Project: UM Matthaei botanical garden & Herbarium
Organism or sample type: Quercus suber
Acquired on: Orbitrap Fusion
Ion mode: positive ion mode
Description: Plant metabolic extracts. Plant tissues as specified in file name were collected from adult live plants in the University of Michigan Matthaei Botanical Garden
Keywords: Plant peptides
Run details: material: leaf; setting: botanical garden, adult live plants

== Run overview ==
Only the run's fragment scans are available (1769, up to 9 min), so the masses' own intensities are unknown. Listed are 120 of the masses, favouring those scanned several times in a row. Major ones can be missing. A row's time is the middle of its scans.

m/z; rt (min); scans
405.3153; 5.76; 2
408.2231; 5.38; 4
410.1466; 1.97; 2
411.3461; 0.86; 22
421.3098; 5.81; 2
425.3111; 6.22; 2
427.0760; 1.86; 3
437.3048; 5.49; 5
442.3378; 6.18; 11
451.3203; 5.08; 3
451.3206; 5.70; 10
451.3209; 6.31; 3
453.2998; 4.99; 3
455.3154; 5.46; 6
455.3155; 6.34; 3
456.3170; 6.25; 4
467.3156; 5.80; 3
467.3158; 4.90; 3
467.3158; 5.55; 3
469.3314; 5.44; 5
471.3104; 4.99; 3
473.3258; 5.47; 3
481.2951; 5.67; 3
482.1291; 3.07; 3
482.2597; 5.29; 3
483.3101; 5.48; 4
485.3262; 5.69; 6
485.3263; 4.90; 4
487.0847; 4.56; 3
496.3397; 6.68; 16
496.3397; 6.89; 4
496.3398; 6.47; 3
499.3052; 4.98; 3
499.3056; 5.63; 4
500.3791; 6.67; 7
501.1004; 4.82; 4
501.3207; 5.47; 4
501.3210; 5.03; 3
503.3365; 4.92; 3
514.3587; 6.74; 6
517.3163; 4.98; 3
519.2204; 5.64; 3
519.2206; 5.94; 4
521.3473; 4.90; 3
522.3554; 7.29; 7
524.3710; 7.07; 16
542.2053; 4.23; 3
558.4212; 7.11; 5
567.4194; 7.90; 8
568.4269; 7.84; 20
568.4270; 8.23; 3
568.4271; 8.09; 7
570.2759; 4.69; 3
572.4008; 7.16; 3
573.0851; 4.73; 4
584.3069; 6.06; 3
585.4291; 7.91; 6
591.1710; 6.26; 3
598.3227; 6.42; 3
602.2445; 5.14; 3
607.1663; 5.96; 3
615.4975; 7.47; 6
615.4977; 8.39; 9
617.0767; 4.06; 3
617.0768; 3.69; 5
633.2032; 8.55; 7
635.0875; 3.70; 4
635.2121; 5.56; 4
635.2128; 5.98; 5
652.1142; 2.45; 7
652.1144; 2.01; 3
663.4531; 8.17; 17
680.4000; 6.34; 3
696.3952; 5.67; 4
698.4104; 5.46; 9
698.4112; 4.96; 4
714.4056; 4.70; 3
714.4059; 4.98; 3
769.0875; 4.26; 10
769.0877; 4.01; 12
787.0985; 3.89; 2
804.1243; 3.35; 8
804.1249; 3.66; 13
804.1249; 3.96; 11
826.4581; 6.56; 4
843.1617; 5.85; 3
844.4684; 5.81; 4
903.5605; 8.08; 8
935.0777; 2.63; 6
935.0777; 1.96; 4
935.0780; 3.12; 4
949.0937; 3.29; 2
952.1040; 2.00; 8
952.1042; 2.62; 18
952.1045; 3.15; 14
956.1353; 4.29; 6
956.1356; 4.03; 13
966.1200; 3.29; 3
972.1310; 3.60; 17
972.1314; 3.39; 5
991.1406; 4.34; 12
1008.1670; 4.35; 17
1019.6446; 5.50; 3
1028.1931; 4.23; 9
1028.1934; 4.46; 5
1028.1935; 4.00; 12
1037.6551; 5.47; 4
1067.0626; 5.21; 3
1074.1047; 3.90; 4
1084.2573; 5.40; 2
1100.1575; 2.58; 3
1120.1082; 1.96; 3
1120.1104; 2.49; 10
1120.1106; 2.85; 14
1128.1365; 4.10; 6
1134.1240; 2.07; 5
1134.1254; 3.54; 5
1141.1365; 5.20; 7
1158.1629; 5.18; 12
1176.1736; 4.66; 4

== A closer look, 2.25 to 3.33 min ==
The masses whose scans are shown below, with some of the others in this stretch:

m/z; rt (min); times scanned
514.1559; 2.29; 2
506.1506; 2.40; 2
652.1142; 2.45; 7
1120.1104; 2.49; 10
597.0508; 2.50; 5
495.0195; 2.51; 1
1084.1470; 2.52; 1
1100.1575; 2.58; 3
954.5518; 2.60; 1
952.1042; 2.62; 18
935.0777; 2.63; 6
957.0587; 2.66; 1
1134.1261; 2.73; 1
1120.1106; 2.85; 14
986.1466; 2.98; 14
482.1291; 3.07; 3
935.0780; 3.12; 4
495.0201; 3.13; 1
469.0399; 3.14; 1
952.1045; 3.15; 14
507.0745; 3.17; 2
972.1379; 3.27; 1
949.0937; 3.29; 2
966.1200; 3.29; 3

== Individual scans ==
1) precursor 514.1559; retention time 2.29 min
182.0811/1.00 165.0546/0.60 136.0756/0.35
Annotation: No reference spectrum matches. Candidate ion formulas, none certain: C22H28NO13+ 0.78. Top candidate: [M+NH4]+ of C22H24O13. Under C22H28NO13+: fragments: 182.0811 C9H12NO3+, 165.0546 C9H9O3+.

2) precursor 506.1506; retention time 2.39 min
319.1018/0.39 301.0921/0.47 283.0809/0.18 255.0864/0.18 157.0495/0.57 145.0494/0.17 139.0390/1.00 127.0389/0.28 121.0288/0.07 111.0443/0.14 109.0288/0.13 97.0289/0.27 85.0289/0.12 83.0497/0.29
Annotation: Ion C20H28NO14+, likely [M+NH4]+ of C20H24O14; structure open.
Peaks:
m/z 83.0497 C5H7O+
m/z 85.0289 C4H5O2+
m/z 97.0289 C5H5O2+
m/z 109.0288 C6H5O2+
m/z 111.0443 C6H7O2+
m/z 121.0288 C7H5O2+
m/z 127.0389 C6H7O3+
m/z 139.0390 C7H7O3+
m/z 145.0494 C6H9O4+
m/z 157.0495 C7H9O4+
m/z 255.0864 C12H15O6+
m/z 283.0809 C13H15O7+
m/z 301.0921 C13H17O8+
m/z 319.1018 C13H19O9+

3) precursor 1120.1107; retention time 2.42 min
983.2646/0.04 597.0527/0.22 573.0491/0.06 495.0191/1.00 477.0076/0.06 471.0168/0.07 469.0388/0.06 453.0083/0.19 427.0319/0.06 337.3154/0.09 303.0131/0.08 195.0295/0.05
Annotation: Ion C48H34NO31+, likely [M+NH4]+ of C48H30O31; structure open. Class: Tannins.
Peaks:
m/z 195.0295 C9H7O5+
Ranked candidates for C48H30O31 [M+NH4]+:
O=C(O)c1cc(O)c(O)c(O)c1Oc1cc2c(c(O)c1O)-c1c(cc(O)c(O)c1O)C(=O)OCC1OC(=O)c3cc(O)c(O)c(O)c3-c3c(O)c(O)c(O)c4c3C(=O)OC(C1OC2=O)C1OC(=O)c2c-4c(O)c(O)c(O)c2C1O, p=0.16
O=C(O)c1cc(O)c(O)c(O)c1Oc1c(O)cc2c(c1O)-c1c(cc(O)c(O)c1O)C(=O)OCC1OC(=O)c3cc(O)c(O)c(O)c3-c3c(O)c(O)c(O)c4c3C(=O)OC(C1OC2=O)C1OC(=O)c2c-4c(O)c(O)c(O)c2C1O, p=0.04
something else, p=0.80

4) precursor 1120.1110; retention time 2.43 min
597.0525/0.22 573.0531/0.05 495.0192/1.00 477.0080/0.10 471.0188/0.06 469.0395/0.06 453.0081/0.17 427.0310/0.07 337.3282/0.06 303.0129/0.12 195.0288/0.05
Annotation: Ion C48H34NO31+, likely [M+NH4]+ of C48H30O31; structure open. Class: Tannins.
Peaks:
m/z 195.0288 C9H7O5+
m/z 427.0310 C20H11O11+
m/z 469.0395 C22H13O12+
m/z 471.0188 C21H11O13+
Ranked candidates for C48H30O31 [M+NH4]+:
O=C(O)c1cc(O)c(O)c(O)c1Oc1cc2c(c(O)c1O)-c1c(cc(O)c(O)c1O)C(=O)OCC1OC(=O)c3cc(O)c(O)c(O)c3-c3c(O)c(O)c(O)c4c3C(=O)OC(C1OC2=O)C1OC(=O)c2c-4c(O)c(O)c(O)c2C1O, p=0.16
O=C(O)c1cc(O)c(O)c(O)c1Oc1c(O)cc2c(c1O)-c1c(cc(O)c(O)c1O)C(=O)OCC1OC(=O)c3cc(O)c(O)c(O)c3-c3c(O)c(O)c(O)c4c3C(=O)OC(C1OC2=O)C1OC(=O)c2c-4c(O)c(O)c(O)c2C1O, p=0.04
something else, p=0.80

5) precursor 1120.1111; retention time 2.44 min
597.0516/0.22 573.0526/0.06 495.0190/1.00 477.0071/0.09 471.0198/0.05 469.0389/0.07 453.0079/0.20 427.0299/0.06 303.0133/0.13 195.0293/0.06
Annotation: Ion C48H34NO31+, likely [M+NH4]+ of C48H30O31; structure open. Class: Tannins.
Peaks:
m/z 195.0293 C9H7O5+
m/z 427.0299 C20H11O11+
m/z 469.0389 C22H13O12+
m/z 471.0198 C21H11O13+
Ranked candidates for C48H30O31 [M+NH4]+:
O=C(O)c1cc(O)c(O)c(O)c1Oc1cc2c(c(O)c1O)-c1c(cc(O)c(O)c1O)C(=O)OCC1OC(=O)c3cc(O)c(O)c(O)c3-c3c(O)c(O)c(O)c4c3C(=O)OC(C1OC2=O)C1OC(=O)c2c-4c(O)c(O)c(O)c2C1O, p=0.16
O=C(O)c1cc(O)c(O)c(O)c1Oc1c(O)cc2c(c1O)-c1c(cc(O)c(O)c1O)C(=O)OCC1OC(=O)c3cc(O)c(O)c(O)c3-c3c(O)c(O)c(O)c4c3C(=O)OC(C1OC2=O)C1OC(=O)c2c-4c(O)c(O)c(O)c2C1O, p=0.04
something else, p=0.80

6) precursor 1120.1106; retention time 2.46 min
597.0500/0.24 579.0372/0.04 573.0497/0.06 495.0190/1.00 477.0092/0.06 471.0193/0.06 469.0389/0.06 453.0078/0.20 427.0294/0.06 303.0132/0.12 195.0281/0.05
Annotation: Ion C48H34NO31+, likely [M+NH4]+ of C48H30O31; structure open. Class: Tannins.
Peaks:
m/z 195.0281 C9H7O5+
m/z 427.0294 C20H11O11+
m/z 471.0193 C21H11O13+
Ranked candidates for C48H30O31 [M+NH4]+:
O=C(O)c1cc(O)c(O)c(O)c1Oc1cc2c(c(O)c1O)-c1c(cc(O)c(O)c1O)C(=O)OCC1OC(=O)c3cc(O)c(O)c(O)c3-c3c(O)c(O)c(O)c4c3C(=O)OC(C1OC2=O)C1OC(=O)c2c-4c(O)c(O)c(O)c2C1O, p=0.16
O=C(O)c1cc(O)c(O)c(O)c1Oc1c(O)cc2c(c1O)-c1c(cc(O)c(O)c1O)C(=O)OCC1OC(=O)c3cc(O)c(O)c(O)c3-c3c(O)c(O)c(O)c4c3C(=O)OC(C1OC2=O)C1OC(=O)c2c-4c(O)c(O)c(O)c2C1O, p=0.04
something else, p=0.80

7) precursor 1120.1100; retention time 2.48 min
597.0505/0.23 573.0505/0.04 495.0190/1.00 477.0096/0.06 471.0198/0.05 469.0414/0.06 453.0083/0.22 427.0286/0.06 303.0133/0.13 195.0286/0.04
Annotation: Ion C48H34NO31+, likely [M+NH4]+ of C48H30O31; structure open. Class: Tannins.
Peaks:
m/z 195.0286 C9H7O5+
m/z 427.0286 C20H11O11+
m/z 469.0414 C22H13O12+
m/z 471.0198 C21H11O13+
Ranked candidates for C48H30O31 [M+NH4]+:
O=C(O)c1cc(O)c(O)c(O)c1Oc1cc2c(c(O)c1O)-c1c(cc(O)c(O)c1O)C(=O)OCC1OC(=O)c3cc(O)c(O)c(O)c3-c3c(O)c(O)c(O)c4c3C(=O)OC(C1OC2=O)C1OC(=O)c2c-4c(O)c(O)c(O)c2C1O, p=0.16
O=C(O)c1cc(O)c(O)c(O)c1Oc1c(O)cc2c(c1O)-c1c(cc(O)c(O)c1O)C(=O)OCC1OC(=O)c3cc(O)c(O)c(O)c3-c3c(O)c(O)c(O)c4c3C(=O)OC(C1OC2=O)C1OC(=O)c2c-4c(O)c(O)c(O)c2C1O, p=0.04
something else, p=0.80

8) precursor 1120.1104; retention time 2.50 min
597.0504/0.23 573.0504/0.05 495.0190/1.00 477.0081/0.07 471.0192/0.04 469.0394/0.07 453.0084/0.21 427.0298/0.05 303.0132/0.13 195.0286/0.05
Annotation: Ion C48H34NO31+, likely [M+NH4]+ of C48H30O31; structure open. Class: Tannins.
Peaks:
m/z 195.0286 C9H7O5+
m/z 427.0298 C20H11O11+
m/z 469.0394 C22H13O12+
m/z 471.0192 C21H11O13+
Ranked candidates for C48H30O31 [M+NH4]+:
O=C(O)c1cc(O)c(O)c(O)c1Oc1cc2c(c(O)c1O)-c1c(cc(O)c(O)c1O)C(=O)OCC1OC(=O)c3cc(O)c(O)c(O)c3-c3c(O)c(O)c(O)c4c3C(=O)OC(C1OC2=O)C1OC(=O)c2c-4c(O)c(O)c(O)c2C1O, p=0.16
O=C(O)c1cc(O)c(O)c(O)c1Oc1c(O)cc2c(c1O)-c1c(cc(O)c(O)c1O)C(=O)OCC1OC(=O)c3cc(O)c(O)c(O)c3-c3c(O)c(O)c(O)c4c3C(=O)OC(C1OC2=O)C1OC(=O)c2c-4c(O)c(O)c(O)c2C1O, p=0.04
something else, p=0.80

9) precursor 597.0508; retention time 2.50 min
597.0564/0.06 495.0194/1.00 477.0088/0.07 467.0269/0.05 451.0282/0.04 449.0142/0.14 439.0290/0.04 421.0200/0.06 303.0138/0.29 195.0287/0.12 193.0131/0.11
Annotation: Ion C27H17O16+, likely [M+H]+ of C27H16O16; structure open. Class: Tannins.
Peaks:
m/z 193.0131 C9H5O5+
m/z 195.0287 C9H7O5+
m/z 439.0290 C21H11O11+
m/z 597.0564 precursor

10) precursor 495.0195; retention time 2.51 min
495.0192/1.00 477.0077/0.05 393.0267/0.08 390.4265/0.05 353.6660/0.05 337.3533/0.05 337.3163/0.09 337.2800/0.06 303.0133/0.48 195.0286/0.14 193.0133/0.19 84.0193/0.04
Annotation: Ion C23H11O13+, likely [M+H]+ of C23H10O13; structure open.

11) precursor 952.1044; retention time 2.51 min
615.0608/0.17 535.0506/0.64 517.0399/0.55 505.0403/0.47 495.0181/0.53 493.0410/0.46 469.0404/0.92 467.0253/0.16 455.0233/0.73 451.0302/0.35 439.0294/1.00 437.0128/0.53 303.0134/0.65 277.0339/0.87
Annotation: [M+NH4]+ of C41H26O26; a weak lead is Castalagin, O=C1OCC2OC(=O)c3cc(O)c(O)c(O)c3-c3c(O)c(O)c(O)c4c3C(=O)OC(C2OC(=O)c2cc(O)c(O)c(O)c2-c2c1cc(O)c(O)c2O)C1OC(=O)c2c-4c(O)c(O)c(O)c2C1O or something close to it. Class: Tannins.
Peaks:
m/z 277.0339 C13H9O7+
m/z 439.0294 C21H11O11+
m/z 469.0404 C22H13O12+
m/z 493.0410 C24H13O12+
m/z 505.0403 C25H13O12+
m/z 535.0506 C26H15O13+
m/z 615.0608 C27H19O17+
Ranked candidates for C41H26O26 [M+NH4]+:
Castalagin, O=C1OCC2OC(=O)c3cc(O)c(O)c(O)c3-c3c(O)c(O)c(O)c4c3C(=O)OC(C2OC(=O)c2cc(O)c(O)c(O)c2-c2c1cc(O)c(O)c2O)C1OC(=O)c2c-4c(O)c(O)c(O)c2C1O, p=0.38
O=C1OCC2OC(=O)c3cc(O)c(O)c(O)c3-c3c(O)c(O)c(O)c4c3C(=O)OC(C2OC(=O)c2cc(O)c(O)c(O)c2-c2cc1c(O)c(O)c2O)C1OC(=O)c2c-4c(O)c(O)c(O)c2C1O, p=0.04
O=C1OC2C(COC(=O)c3cc(O)c(O)c(O)c3-c3cc1c(O)c(O)c3O)OC(=O)c1cc(O)c(O)c(O)c1-c1c(O)c(O)c(O)c3c1C(=O)OC2C1OC(=O)c2c-3c(O)c(O)c(O)c2C1O, p=0.04
something else, p=0.54

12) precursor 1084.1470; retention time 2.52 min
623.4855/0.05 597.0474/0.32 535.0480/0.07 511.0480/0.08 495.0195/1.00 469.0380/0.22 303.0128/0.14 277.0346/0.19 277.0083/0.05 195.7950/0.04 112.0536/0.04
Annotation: Ion formula probably C46H38NO30+. Class: Tannins.
Peaks:
m/z 277.0346 C13H9O7+

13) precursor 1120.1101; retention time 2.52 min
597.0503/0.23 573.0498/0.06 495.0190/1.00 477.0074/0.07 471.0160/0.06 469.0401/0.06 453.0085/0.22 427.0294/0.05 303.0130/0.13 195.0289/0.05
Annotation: Ion C48H34NO31+, likely [M+NH4]+ of C48H30O31; structure open. Class: Tannins.
Peaks:
m/z 195.0289 C9H7O5+
m/z 427.0294 C20H11O11+
m/z 469.0401 C22H13O12+
Ranked candidates for C48H30O31 [M+NH4]+:
O=C(O)c1cc(O)c(O)c(O)c1Oc1cc2c(c(O)c1O)-c1c(cc(O)c(O)c1O)C(=O)OCC1OC(=O)c3cc(O)c(O)c(O)c3-c3c(O)c(O)c(O)c4c3C(=O)OC(C1OC2=O)C1OC(=O)c2c-4c(O)c(O)c(O)c2C1O, p=0.16
O=C(O)c1cc(O)c(O)c(O)c1Oc1c(O)cc2c(c1O)-c1c(cc(O)c(O)c1O)C(=O)OCC1OC(=O)c3cc(O)c(O)c(O)c3-c3c(O)c(O)c(O)c4c3C(=O)OC(C1OC2=O)C1OC(=O)c2c-4c(O)c(O)c(O)c2C1O, p=0.04
something else, p=0.80

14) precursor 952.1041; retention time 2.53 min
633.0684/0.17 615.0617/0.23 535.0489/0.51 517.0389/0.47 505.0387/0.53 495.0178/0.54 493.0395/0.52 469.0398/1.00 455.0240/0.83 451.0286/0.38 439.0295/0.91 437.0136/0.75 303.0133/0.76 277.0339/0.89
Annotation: [M+NH4]+ of C41H26O26; a weak lead is Castalagin, O=C1OCC2OC(=O)c3cc(O)c(O)c(O)c3-c3c(O)c(O)c(O)c4c3C(=O)OC(C2OC(=O)c2cc(O)c(O)c(O)c2-c2c1cc(O)c(O)c2O)C1OC(=O)c2c-4c(O)c(O)c(O)c2C1O or something close to it. Class: Tannins.
Peaks:
m/z 277.0339 C13H9O7+
m/z 439.0295 C21H11O11+
m/z 455.0240 C21H11O12+
m/z 469.0398 C22H13O12+
m/z 615.0617 C27H19O17+
Ranked candidates for C41H26O26 [M+NH4]+:
Castalagin, O=C1OCC2OC(=O)c3cc(O)c(O)c(O)c3-c3c(O)c(O)c(O)c4c3C(=O)OC(C2OC(=O)c2cc(O)c(O)c(O)c2-c2c1cc(O)c(O)c2O)C1OC(=O)c2c-4c(O)c(O)c(O)c2C1O, p=0.38
O=C1OCC2OC(=O)c3cc(O)c(O)c(O)c3-c3c(O)c(O)c(O)c4c3C(=O)OC(C2OC(=O)c2cc(O)c(O)c(O)c2-c2cc1c(O)c(O)c2O)C1OC(=O)c2c-4c(O)c(O)c(O)c2C1O, p=0.04
O=C1OC2C(COC(=O)c3cc(O)c(O)c(O)c3-c3cc1c(O)c(O)c3O)OC(=O)c1cc(O)c(O)c(O)c1-c1c(O)c(O)c(O)c3c1C(=O)OC2C1OC(=O)c2c-3c(O)c(O)c(O)c2C1O, p=0.04
something else, p=0.54

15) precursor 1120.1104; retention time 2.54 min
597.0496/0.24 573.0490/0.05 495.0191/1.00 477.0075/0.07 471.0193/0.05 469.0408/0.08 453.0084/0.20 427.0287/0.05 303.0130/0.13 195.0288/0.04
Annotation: Ion C48H34NO31+, likely [M+NH4]+ of C48H30O31; structure open. Class: Tannins.
Peaks:
m/z 195.0288 C9H7O5+
m/z 427.0287 C20H11O11+
m/z 469.0408 C22H13O12+
m/z 471.0193 C21H11O13+
Ranked candidates for C48H30O31 [M+NH4]+:
O=C(O)c1cc(O)c(O)c(O)c1Oc1cc2c(c(O)c1O)-c1c(cc(O)c(O)c1O)C(=O)OCC1OC(=O)c3cc(O)c(O)c(O)c3-c3c(O)c(O)c(O)c4c3C(=O)OC(C1OC2=O)C1OC(=O)c2c-4c(O)c(O)c(O)c2C1O, p=0.16
O=C(O)c1cc(O)c(O)c(O)c1Oc1c(O)cc2c(c1O)-c1c(cc(O)c(O)c1O)C(=O)OCC1OC(=O)c3cc(O)c(O)c(O)c3-c3c(O)c(O)c(O)c4c3C(=O)OC(C1OC2=O)C1OC(=O)c2c-4c(O)c(O)c(O)c2C1O, p=0.04
something else, p=0.80

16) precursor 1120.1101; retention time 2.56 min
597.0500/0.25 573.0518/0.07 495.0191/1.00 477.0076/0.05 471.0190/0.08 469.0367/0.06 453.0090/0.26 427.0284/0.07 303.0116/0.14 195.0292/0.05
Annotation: Ion C48H34NO31+, likely [M+NH4]+ of C48H30O31; structure open. Class: Tannins.
Peaks:
m/z 195.0292 C9H7O5+
m/z 471.0190 C21H11O13+
Ranked candidates for C48H30O31 [M+NH4]+:
O=C(O)c1cc(O)c(O)c(O)c1Oc1cc2c(c(O)c1O)-c1c(cc(O)c(O)c1O)C(=O)OCC1OC(=O)c3cc(O)c(O)c(O)c3-c3c(O)c(O)c(O)c4c3C(=O)OC(C1OC2=O)C1OC(=O)c2c-4c(O)c(O)c(O)c2C1O, p=0.16
O=C(O)c1cc(O)c(O)c(O)c1Oc1c(O)cc2c(c1O)-c1c(cc(O)c(O)c1O)C(=O)OCC1OC(=O)c3cc(O)c(O)c(O)c3-c3c(O)c(O)c(O)c4c3C(=O)OC(C1OC2=O)C1OC(=O)c2c-4c(O)c(O)c(O)c2C1O, p=0.04
something else, p=0.80

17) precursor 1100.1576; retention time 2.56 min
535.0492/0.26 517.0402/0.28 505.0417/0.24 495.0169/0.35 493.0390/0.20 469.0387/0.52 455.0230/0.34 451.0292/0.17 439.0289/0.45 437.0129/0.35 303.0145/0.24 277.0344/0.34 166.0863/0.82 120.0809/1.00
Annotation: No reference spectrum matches. No confident formula. Fragments with one fitting formula: 166.0863 C9H12NO2+, 120.0809 C8H10N+.

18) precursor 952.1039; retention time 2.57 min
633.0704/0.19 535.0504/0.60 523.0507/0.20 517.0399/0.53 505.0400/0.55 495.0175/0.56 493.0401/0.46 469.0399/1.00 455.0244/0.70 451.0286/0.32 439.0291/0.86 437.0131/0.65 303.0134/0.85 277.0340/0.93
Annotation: Ion formula C41H30NO26+; adduct and structure open. Class: Tannins.
Peaks:
m/z 277.0340 C13H9O7+
m/z 439.0291 C21H11O11+
m/z 455.0244 C21H11O12+
m/z 469.0399 C22H13O12+
m/z 493.0401 C24H13O12+
m/z 505.0400 C25H13O12+
m/z 535.0504 C26H15O13+

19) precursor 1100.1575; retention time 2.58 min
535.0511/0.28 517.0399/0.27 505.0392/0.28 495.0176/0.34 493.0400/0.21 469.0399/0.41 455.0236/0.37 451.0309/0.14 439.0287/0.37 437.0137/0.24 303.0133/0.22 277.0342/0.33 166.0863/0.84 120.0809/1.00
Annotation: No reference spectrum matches. No confident formula. Fragments with one fitting formula: 166.0863 C9H12NO2+, 120.0809 C8H10N+.

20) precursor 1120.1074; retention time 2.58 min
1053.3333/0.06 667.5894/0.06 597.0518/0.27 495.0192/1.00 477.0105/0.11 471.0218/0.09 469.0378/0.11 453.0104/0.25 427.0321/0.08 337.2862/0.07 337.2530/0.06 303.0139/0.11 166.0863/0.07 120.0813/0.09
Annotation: Ion formula probably C48H34NO31+. Class: Tannins.
Peaks:
m/z 166.0863 C9H12NO2+

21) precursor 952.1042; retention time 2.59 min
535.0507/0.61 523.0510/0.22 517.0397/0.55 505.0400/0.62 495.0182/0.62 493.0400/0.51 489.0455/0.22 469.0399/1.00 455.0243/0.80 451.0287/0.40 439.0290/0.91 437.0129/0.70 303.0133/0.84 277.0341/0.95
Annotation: [M+NH4]+ of C41H26O26; a weak lead is Castalagin, O=C1OCC2OC(=O)c3cc(O)c(O)c(O)c3-c3c(O)c(O)c(O)c4c3C(=O)OC(C2OC(=O)c2cc(O)c(O)c(O)c2-c2c1cc(O)c(O)c2O)C1OC(=O)c2c-4c(O)c(O)c(O)c2C1O or something close to it. Class: Tannins.
Peaks:
m/z 277.0341 C13H9O7+
m/z 439.0290 C21H11O11+
m/z 455.0243 C21H11O12+
m/z 469.0399 C22H13O12+
m/z 489.0455 C25H13O11+
m/z 493.0400 C24H13O12+
m/z 505.0400 C25H13O12+
m/z 535.0507 C26H15O13+
Ranked candidates for C41H26O26 [M+NH4]+:
Castalagin, O=C1OCC2OC(=O)c3cc(O)c(O)c(O)c3-c3c(O)c(O)c(O)c4c3C(=O)OC(C2OC(=O)c2cc(O)c(O)c(O)c2-c2c1cc(O)c(O)c2O)C1OC(=O)c2c-4c(O)c(O)c(O)c2C1O, p=0.38
O=C1OCC2OC(=O)c3cc(O)c(O)c(O)c3-c3c(O)c(O)c(O)c4c3C(=O)OC(C2OC(=O)c2cc(O)c(O)c(O)c2-c2cc1c(O)c(O)c2O)C1OC(=O)c2c-4c(O)c(O)c(O)c2C1O, p=0.04
O=C1OC2C(COC(=O)c3cc(O)c(O)c(O)c3-c3cc1c(O)c(O)c3O)OC(=O)c1cc(O)c(O)c(O)c1-c1c(O)c(O)c(O)c3c1C(=O)OC2C1OC(=O)c2c-3c(O)c(O)c(O)c2C1O, p=0.04
something else, p=0.54

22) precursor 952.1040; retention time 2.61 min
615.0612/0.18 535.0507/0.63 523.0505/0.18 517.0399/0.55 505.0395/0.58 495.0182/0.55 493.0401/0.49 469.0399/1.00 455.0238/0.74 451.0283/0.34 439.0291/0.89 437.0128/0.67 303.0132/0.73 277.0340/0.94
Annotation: [M+NH4]+ of C41H26O26; a weak lead is Castalagin, O=C1OCC2OC(=O)c3cc(O)c(O)c(O)c3-c3c(O)c(O)c(O)c4c3C(=O)OC(C2OC(=O)c2cc(O)c(O)c(O)c2-c2c1cc(O)c(O)c2O)C1OC(=O)c2c-4c(O)c(O)c(O)c2C1O or something close to it. Class: Tannins.
Peaks:
m/z 277.0340 C13H9O7+
m/z 439.0291 C21H11O11+
m/z 455.0238 C21H11O12+
m/z 469.0399 C22H13O12+
m/z 493.0401 C24H13O12+
m/z 535.0507 C26H15O13+
m/z 615.0612 C27H19O17+
Ranked candidates for C41H26O26 [M+NH4]+:
Castalagin, O=C1OCC2OC(=O)c3cc(O)c(O)c(O)c3-c3c(O)c(O)c(O)c4c3C(=O)OC(C2OC(=O)c2cc(O)c(O)c(O)c2-c2c1cc(O)c(O)c2O)C1OC(=O)c2c-4c(O)c(O)c(O)c2C1O, p=0.38
O=C1OCC2OC(=O)c3cc(O)c(O)c(O)c3-c3c(O)c(O)c(O)c4c3C(=O)OC(C2OC(=O)c2cc(O)c(O)c(O)c2-c2cc1c(O)c(O)c2O)C1OC(=O)c2c-4c(O)c(O)c(O)c2C1O, p=0.04
O=C1OC2C(COC(=O)c3cc(O)c(O)c(O)c3-c3cc1c(O)c(O)c3O)OC(=O)c1cc(O)c(O)c(O)c1-c1c(O)c(O)c(O)c3c1C(=O)OC2C1OC(=O)c2c-3c(O)c(O)c(O)c2C1O, p=0.04
something else, p=0.54

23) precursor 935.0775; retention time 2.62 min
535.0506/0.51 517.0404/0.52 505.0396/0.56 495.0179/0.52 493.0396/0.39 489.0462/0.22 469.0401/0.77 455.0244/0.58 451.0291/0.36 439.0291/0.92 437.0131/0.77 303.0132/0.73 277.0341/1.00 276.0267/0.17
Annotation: Elutes with scan 11, and together they fit one molecule, C41H26O26, as [M+NH4]+ there and [M+H]+ here. So this ion is probably C41H27O26+.
Peaks:
m/z 276.0267 C13H8O7+•
m/z 277.0341 C13H9O7+
m/z 439.0291 C21H11O11+
m/z 455.0244 C21H11O12+
m/z 469.0401 C22H13O12+
m/z 489.0462 C25H13O11+
m/z 493.0396 C24H13O12+
m/z 505.0396 C25H13O12+
m/z 535.0506 C26H15O13+
Ranked candidates for C41H26O26 [M+H]+:
Castalagin, O=C1OCC2OC(=O)c3cc(O)c(O)c(O)c3-c3c(O)c(O)c(O)c4c3C(=O)OC(C2OC(=O)c2cc(O)c(O)c(O)c2-c2c1cc(O)c(O)c2O)C1OC(=O)c2c-4c(O)c(O)c(O)c2C1O, p=0.48
O=C1OCC2OC(=O)c3cc(O)c(O)c(O)c3-c3c(O)c(O)c(O)c4c3C(=O)OC(C2OC(=O)c2cc(O)c(O)c(O)c2-c2cc1c(O)c(O)c2O)C1OC(=O)c2c-4c(O)c(O)c(O)c2C1O, p=0.06
O=C1OC2C(COC(=O)c3cc(O)c(O)c(O)c3-c3cc1c(O)c(O)c3O)OC(=O)c1cc(O)c(O)c(O)c1-c1c(O)c(O)c(O)c3c1C(=O)OC2C1OC(=O)c2c-3c(O)c(O)c(O)c2C1O, p=0.04
something else, p=0.42

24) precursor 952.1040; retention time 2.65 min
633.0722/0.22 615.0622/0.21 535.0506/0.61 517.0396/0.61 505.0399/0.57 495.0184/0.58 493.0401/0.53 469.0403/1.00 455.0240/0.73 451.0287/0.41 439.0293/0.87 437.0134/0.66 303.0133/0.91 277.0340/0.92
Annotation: [M+NH4]+ of C41H26O26; a weak lead is Castalagin, O=C1OCC2OC(=O)c3cc(O)c(O)c(O)c3-c3c(O)c(O)c(O)c4c3C(=O)OC(C2OC(=O)c2cc(O)c(O)c(O)c2-c2c1cc(O)c(O)c2O)C1OC(=O)c2c-4c(O)c(O)c(O)c2C1O or something close to it. Class: Tannins.
Peaks:
m/z 277.0340 C13H9O7+
m/z 439.0293 C21H11O11+
m/z 455.0240 C21H11O12+
m/z 469.0403 C22H13O12+
m/z 493.0401 C24H13O12+
m/z 505.0399 C25H13O12+
m/z 535.0506 C26H15O13+
m/z 615.0622 C27H19O17+
m/z 633.0722 C27H21O18+
Ranked candidates for C41H26O26 [M+NH4]+:
Castalagin, O=C1OCC2OC(=O)c3cc(O)c(O)c(O)c3-c3c(O)c(O)c(O)c4c3C(=O)OC(C2OC(=O)c2cc(O)c(O)c(O)c2-c2c1cc(O)c(O)c2O)C1OC(=O)c2c-4c(O)c(O)c(O)c2C1O, p=0.38
O=C1OCC2OC(=O)c3cc(O)c(O)c(O)c3-c3c(O)c(O)c(O)c4c3C(=O)OC(C2OC(=O)c2cc(O)c(O)c(O)c2-c2cc1c(O)c(O)c2O)C1OC(=O)c2c-4c(O)c(O)c(O)c2C1O, p=0.04
O=C1OC2C(COC(=O)c3cc(O)c(O)c(O)c3-c3cc1c(O)c(O)c3O)OC(=O)c1cc(O)c(O)c(O)c1-c1c(O)c(O)c(O)c3c1C(=O)OC2C1OC(=O)c2c-3c(O)c(O)c(O)c2C1O, p=0.04
something else, p=0.54

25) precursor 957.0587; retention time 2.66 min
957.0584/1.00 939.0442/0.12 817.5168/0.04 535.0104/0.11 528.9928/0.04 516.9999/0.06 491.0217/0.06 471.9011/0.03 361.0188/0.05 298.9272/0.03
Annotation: Elutes with scan 11, and the two masses fit one molecule, C41H26O26, as [M+NH4]+ there and [M+Na]+ here. So this ion is probably C41H26NaO26+.

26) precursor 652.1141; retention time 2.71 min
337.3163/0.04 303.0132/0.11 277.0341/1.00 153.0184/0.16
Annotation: Ion C27H26NO18+, likely [M+NH4]+ of C27H22O18; structure open. Class: Tannins.
Peaks:
m/z 153.0184 C7H5O4+
m/z 277.0341 C13H9O7+
Ranked candidates for C27H22O18 [M+NH4]+:
Strictinin, O=C(OC1OC2COC(=O)c3cc(O)c(O)c(O)c3-c3c(cc(O)c(O)c3O)C(=O)OC2C(O)C1O)c1cc(O)c(O)c(O)c1, p=0.10
sanguiin h4, O=C(OC1OC(CO)C(O)C2OC(=O)c3cc(O)c(O)c(O)c3-c3c(cc(O)c(O)c3O)C(=O)OC12)c1cc(O)c(O)c(O)c1, p=0.05
O=C(OC1C(O)OC2COC(=O)c3cc(O)c(O)c(O)c3-c3c(cc(O)c(O)c3O)C(=O)OC2C1O)c1cc(O)c(O)c(O)c1, p=0.04
Hippomannin A, O=CC(OC(=O)c1cc(O)c(O)c(O)c1)C(O)C1OC(=O)c2cc(O)c(O)c(O)c2-c2c(cc(O)c(O)c2O)C(=O)OCC1O, p=0.04
something else, p=0.77

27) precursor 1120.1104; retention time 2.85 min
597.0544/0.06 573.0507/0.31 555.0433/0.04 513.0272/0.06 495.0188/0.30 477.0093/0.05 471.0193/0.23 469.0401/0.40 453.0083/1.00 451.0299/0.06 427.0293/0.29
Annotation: Ion C48H34NO31+, likely [M+NH4]+ of C48H30O31; structure open.

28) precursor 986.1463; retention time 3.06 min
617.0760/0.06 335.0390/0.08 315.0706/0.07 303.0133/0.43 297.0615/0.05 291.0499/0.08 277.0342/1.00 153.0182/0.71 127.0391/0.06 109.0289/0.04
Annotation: Ion C42H36NO27+, likely [M+NH4]+ of C42H32O27; structure open. Class: Tannins.
Peaks:
m/z 109.0289 C6H5O2+
m/z 127.0391 C6H7O3+
m/z 153.0182 C7H5O4+
m/z 277.0342 C13H9O7+
m/z 291.0499 C14H11O7+
m/z 297.0615 C13H13O8+
m/z 315.0706 C13H15O9+
m/z 335.0390 C15H11O9+
m/z 617.0760 C27H21O17+
Ranked candidates for C42H32O27 [M+NH4]+:
COC(=O)c1cc(O)c(O)c(O)c1Oc1cc(C(=O)OC2OC3COC(=O)c4cc(O)c(O)c(O)c4-c4c(cc(O)c(O)c4O)C(=O)OC3C(OC(=O)c3cc(O)c(O)c(O)c3)C2O)cc(O)c1O (in silico), p=0.09
COC(=O)CC1C(=O)OC2C3COC(=O)c4cc(O)c(O)c(O)c4-c4c(cc(O)c(O)c4O)C(=O)OC2C(OC(=O)c2cc(O)c(O)c4c2C1C(O)C(=O)O4)C(OC(=O)c1cc(O)c(O)c(O)c1)O3, p=0.05
COC1OC2COC(=O)c3cc(O)c(O)c(O)c3-c3c(cc(O)c(O)c3O)C(=O)OC2C(OC(=O)c2cc(O)c(O)c(O)c2)C1OC(=O)c1cc(O)c(O)c(O)c1Oc1cc(C(=O)O)cc(O)c1O, p=0.04
something else, p=0.82

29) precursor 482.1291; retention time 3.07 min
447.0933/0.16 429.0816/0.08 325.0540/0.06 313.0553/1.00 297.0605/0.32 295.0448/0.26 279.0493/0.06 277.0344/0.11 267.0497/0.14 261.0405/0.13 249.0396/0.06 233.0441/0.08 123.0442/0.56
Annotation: Ion C21H24NO12+, likely [M+NH4]+ of C21H20O12; structure open. Class: Flavonoids.
Peaks:
m/z 123.0442 C7H7O2+
m/z 233.0441 C12H9O5+
m/z 249.0396 C12H9O6+
m/z 261.0405 C13H9O6+
m/z 267.0497 C12H11O7+
m/z 277.0344 C13H9O7+
m/z 279.0493 C13H11O7+
m/z 295.0448 C13H11O8+
m/z 297.0605 C13H13O8+
m/z 313.0553 C13H13O9+
m/z 429.0816 C21H17O10+
m/z 447.0933 C21H19O11+

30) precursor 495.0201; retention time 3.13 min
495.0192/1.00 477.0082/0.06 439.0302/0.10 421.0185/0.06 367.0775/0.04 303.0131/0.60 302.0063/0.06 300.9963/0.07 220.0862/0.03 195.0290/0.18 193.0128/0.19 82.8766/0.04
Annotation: Ion C23H11O13+, likely [M+H]+ of C23H10O13; structure open.

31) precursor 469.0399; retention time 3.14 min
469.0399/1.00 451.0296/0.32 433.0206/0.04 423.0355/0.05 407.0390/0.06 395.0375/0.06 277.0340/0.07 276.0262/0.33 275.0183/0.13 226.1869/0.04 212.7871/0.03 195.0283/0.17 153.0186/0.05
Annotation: Ion C22H13O12+, likely [M+H]+ of C22H12O12; structure open.
Peaks:
m/z 153.0186 C7H5O4+
m/z 275.0183 C13H7O7+
m/z 276.0262 C13H8O7+•
m/z 407.0390 C21H11O9+
m/z 423.0355 C21H11O10+
m/z 469.0399 precursor

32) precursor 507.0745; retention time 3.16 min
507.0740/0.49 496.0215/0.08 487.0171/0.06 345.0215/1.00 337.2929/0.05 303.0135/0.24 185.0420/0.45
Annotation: Ion C20H20NaO14+, likely [M+Na]+ of C20H20O14; structure open.
Peaks:
m/z 185.0420 C6H10NaO5+
m/z 345.0215 C14H10NaO9+
m/z 507.0740 precursor

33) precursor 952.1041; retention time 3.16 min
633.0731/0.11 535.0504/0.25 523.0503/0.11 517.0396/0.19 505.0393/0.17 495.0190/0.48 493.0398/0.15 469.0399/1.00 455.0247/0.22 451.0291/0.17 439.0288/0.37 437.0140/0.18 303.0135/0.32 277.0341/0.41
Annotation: [M+NH4]+ of C41H26O26; a weak lead is Castalagin, O=C1OCC2OC(=O)c3cc(O)c(O)c(O)c3-c3c(O)c(O)c(O)c4c3C(=O)OC(C2OC(=O)c2cc(O)c(O)c(O)c2-c2c1cc(O)c(O)c2O)C1OC(=O)c2c-4c(O)c(O)c(O)c2C1O or something close to it. Class: Tannins.
Peaks:
m/z 277.0341 C13H9O7+
m/z 439.0288 C21H11O11+
m/z 455.0247 C21H11O12+
m/z 469.0399 C22H13O12+
m/z 493.0398 C24H13O12+
m/z 535.0504 C26H15O13+
m/z 633.0731 C27H21O18+
Ranked candidates for C41H26O26 [M+NH4]+:
Castalagin, O=C1OCC2OC(=O)c3cc(O)c(O)c(O)c3-c3c(O)c(O)c(O)c4c3C(=O)OC(C2OC(=O)c2cc(O)c(O)c(O)c2-c2c1cc(O)c(O)c2O)C1OC(=O)c2c-4c(O)c(O)c(O)c2C1O, p=0.38
O=C1OCC2OC(=O)c3cc(O)c(O)c(O)c3-c3c(O)c(O)c(O)c4c3C(=O)OC(C2OC(=O)c2cc(O)c(O)c(O)c2-c2cc1c(O)c(O)c2O)C1OC(=O)c2c-4c(O)c(O)c(O)c2C1O, p=0.04
O=C1OC2C(COC(=O)c3cc(O)c(O)c(O)c3-c3cc1c(O)c(O)c3O)OC(=O)c1cc(O)c(O)c(O)c1-c1c(O)c(O)c(O)c3c1C(=O)OC2C1OC(=O)c2c-3c(O)c(O)c(O)c2C1O, p=0.04
something else, p=0.54

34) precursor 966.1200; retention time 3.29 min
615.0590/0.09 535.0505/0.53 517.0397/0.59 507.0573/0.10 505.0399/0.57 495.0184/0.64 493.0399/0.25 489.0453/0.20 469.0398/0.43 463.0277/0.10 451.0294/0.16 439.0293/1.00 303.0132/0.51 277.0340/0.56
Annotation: [M+NH4]+ of C42H28O26; a weak lead is O=C1OCC2OC(=O)c3cc(O)c(O)c(O)c3-c3c(O)c(O)c(O)c4c3C(=O)OC(C3CC(O)c5c(O)c(O)c(O)c-4c5C(=O)O3)C2OC(=O)c2cc(O)c(O)c(O)c2-c2c1cc(O)c(O)c2O or something close to it. Class: Tannins.
Peaks:
m/z 277.0340 C13H9O7+
m/z 439.0293 C21H11O11+
m/z 469.0398 C22H13O12+
m/z 489.0453 C25H13O11+
m/z 493.0399 C24H13O12+
m/z 505.0399 C25H13O12+
m/z 507.0573 C25H15O12+
m/z 535.0505 C26H15O13+

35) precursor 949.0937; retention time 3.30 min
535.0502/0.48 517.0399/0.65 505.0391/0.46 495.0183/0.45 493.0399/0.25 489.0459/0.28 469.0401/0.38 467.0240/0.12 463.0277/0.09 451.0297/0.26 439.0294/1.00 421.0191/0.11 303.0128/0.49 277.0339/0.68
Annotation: Appears at about the same time as scan 34, and together they fit one molecule, C42H28O26, as [M+NH4]+ there and [M+H]+ here. From this scan alone: [M+H]+ of C42H28O26; a weak lead is COC1c2c(O)c(O)c(O)c3c2C(=O)OC1C1OC(=O)c2c(c(O)c(O)c(O)c2-3)-c2c(cc(O)c(O)c2O)C(=O)OC2COC(=O)c3cc(O)c(O)c(O)c3-c3c(cc(O)c(O)c3O)C(=O)OC21 or something close to it. Class: Tannins.
Peaks:
m/z 277.0339 C13H9O7+
m/z 439.0294 C21H11O11+
m/z 469.0401 C22H13O12+
m/z 489.0459 C25H13O11+
m/z 493.0399 C24H13O12+
m/z 505.0391 C25H13O12+
m/z 535.0502 C26H15O13+

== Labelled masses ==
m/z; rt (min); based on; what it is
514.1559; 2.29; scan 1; unlabelled
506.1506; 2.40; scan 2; probably C20H24O14 [M+NH4]+
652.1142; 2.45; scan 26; probably C27H22O18 [M+NH4]+
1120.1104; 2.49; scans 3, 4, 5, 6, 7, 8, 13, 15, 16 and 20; probably C48H30O31 [M+NH4]+
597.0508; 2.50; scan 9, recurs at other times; probably C27H16O16 [M+H]+ (perhaps background, or a peak's tail)
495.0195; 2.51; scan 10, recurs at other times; probably C23H10O13 [M+H]+ (perhaps background, or a peak's tail)
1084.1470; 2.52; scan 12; tentatively C46H38NO30+
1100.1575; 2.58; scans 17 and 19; unlabelled
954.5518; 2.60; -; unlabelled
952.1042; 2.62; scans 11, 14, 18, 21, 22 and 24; tentatively Castalagin or an isomer, C41H26O26 [M+NH4]+
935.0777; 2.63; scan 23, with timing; probably [M+H]+ of the molecule that gives 952.1042 (tentatively Castalagin or an isomer)
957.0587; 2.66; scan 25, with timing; probably [M+Na]+ of the molecule that gives 952.1042 (tentatively Castalagin or an isomer)
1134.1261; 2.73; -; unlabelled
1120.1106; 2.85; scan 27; probably C48H30O31 [M+NH4]+
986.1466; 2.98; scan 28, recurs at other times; probably C42H32O27 [M+NH4]+ (perhaps background, or a peak's tail)
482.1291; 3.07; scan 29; probably C21H20O12 [M+NH4]+
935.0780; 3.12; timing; probably [M+H]+ of the molecule that gives 952.1045 (tentatively Castalagin or an isomer)
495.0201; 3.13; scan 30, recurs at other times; probably C23H10O13 [M+H]+ (perhaps background, or a peak's tail)
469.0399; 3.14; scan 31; probably C22H12O12 [M+H]+
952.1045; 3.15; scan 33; tentatively Castalagin or an isomer, C41H26O26 [M+NH4]+
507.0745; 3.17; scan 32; probably C20H20O14 [M+Na]+
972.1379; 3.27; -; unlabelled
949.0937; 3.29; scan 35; tentatively COC1c2c(O)c(O)c(O)c3c2C(=O)OC1C1OC(=O)c2c(c(O)c(O)c(O)c2-3)-c2c(cc(O)c(O)c2O)C(=O)OC2COC(=O)c3cc(O)c(O)c(O)c3-c3c(cc(O)c(O)c3O)C(=O)OC21 or an isomer, C42H28O26 [M+H]+
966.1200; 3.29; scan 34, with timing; tentatively O=C1OCC2OC(=O)c3cc(O)c(O)c(O)c3-c3c(O)c(O)c(O)c4c3C(=O)OC(C3CC(O)c5c(O)c(O)c(O)c-4c5C(=O)O3)C2OC(=O)c2cc(O)c(O)c(O)c2-c2c1cc(O)c(O)c2O or an isomer, C42H28O26 [M+NH4]+, though it may just be [M+NH4]+ of the molecule that gives 949.0937 (C42H28O26)

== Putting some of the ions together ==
- At 2.62 min, 3 masses probably come from one molecule, tentatively Castalagin or an isomer (C41H26O26): 952.1042 [M+NH4]+, 935.0777 [M+H]+ and 957.0587 [M+Na]+.
- At 3.15 min, 2 masses probably come from one molecule, tentatively Castalagin or an isomer (C41H26O26): 952.1045 [M+NH4]+ and 935.0780 [M+H]+.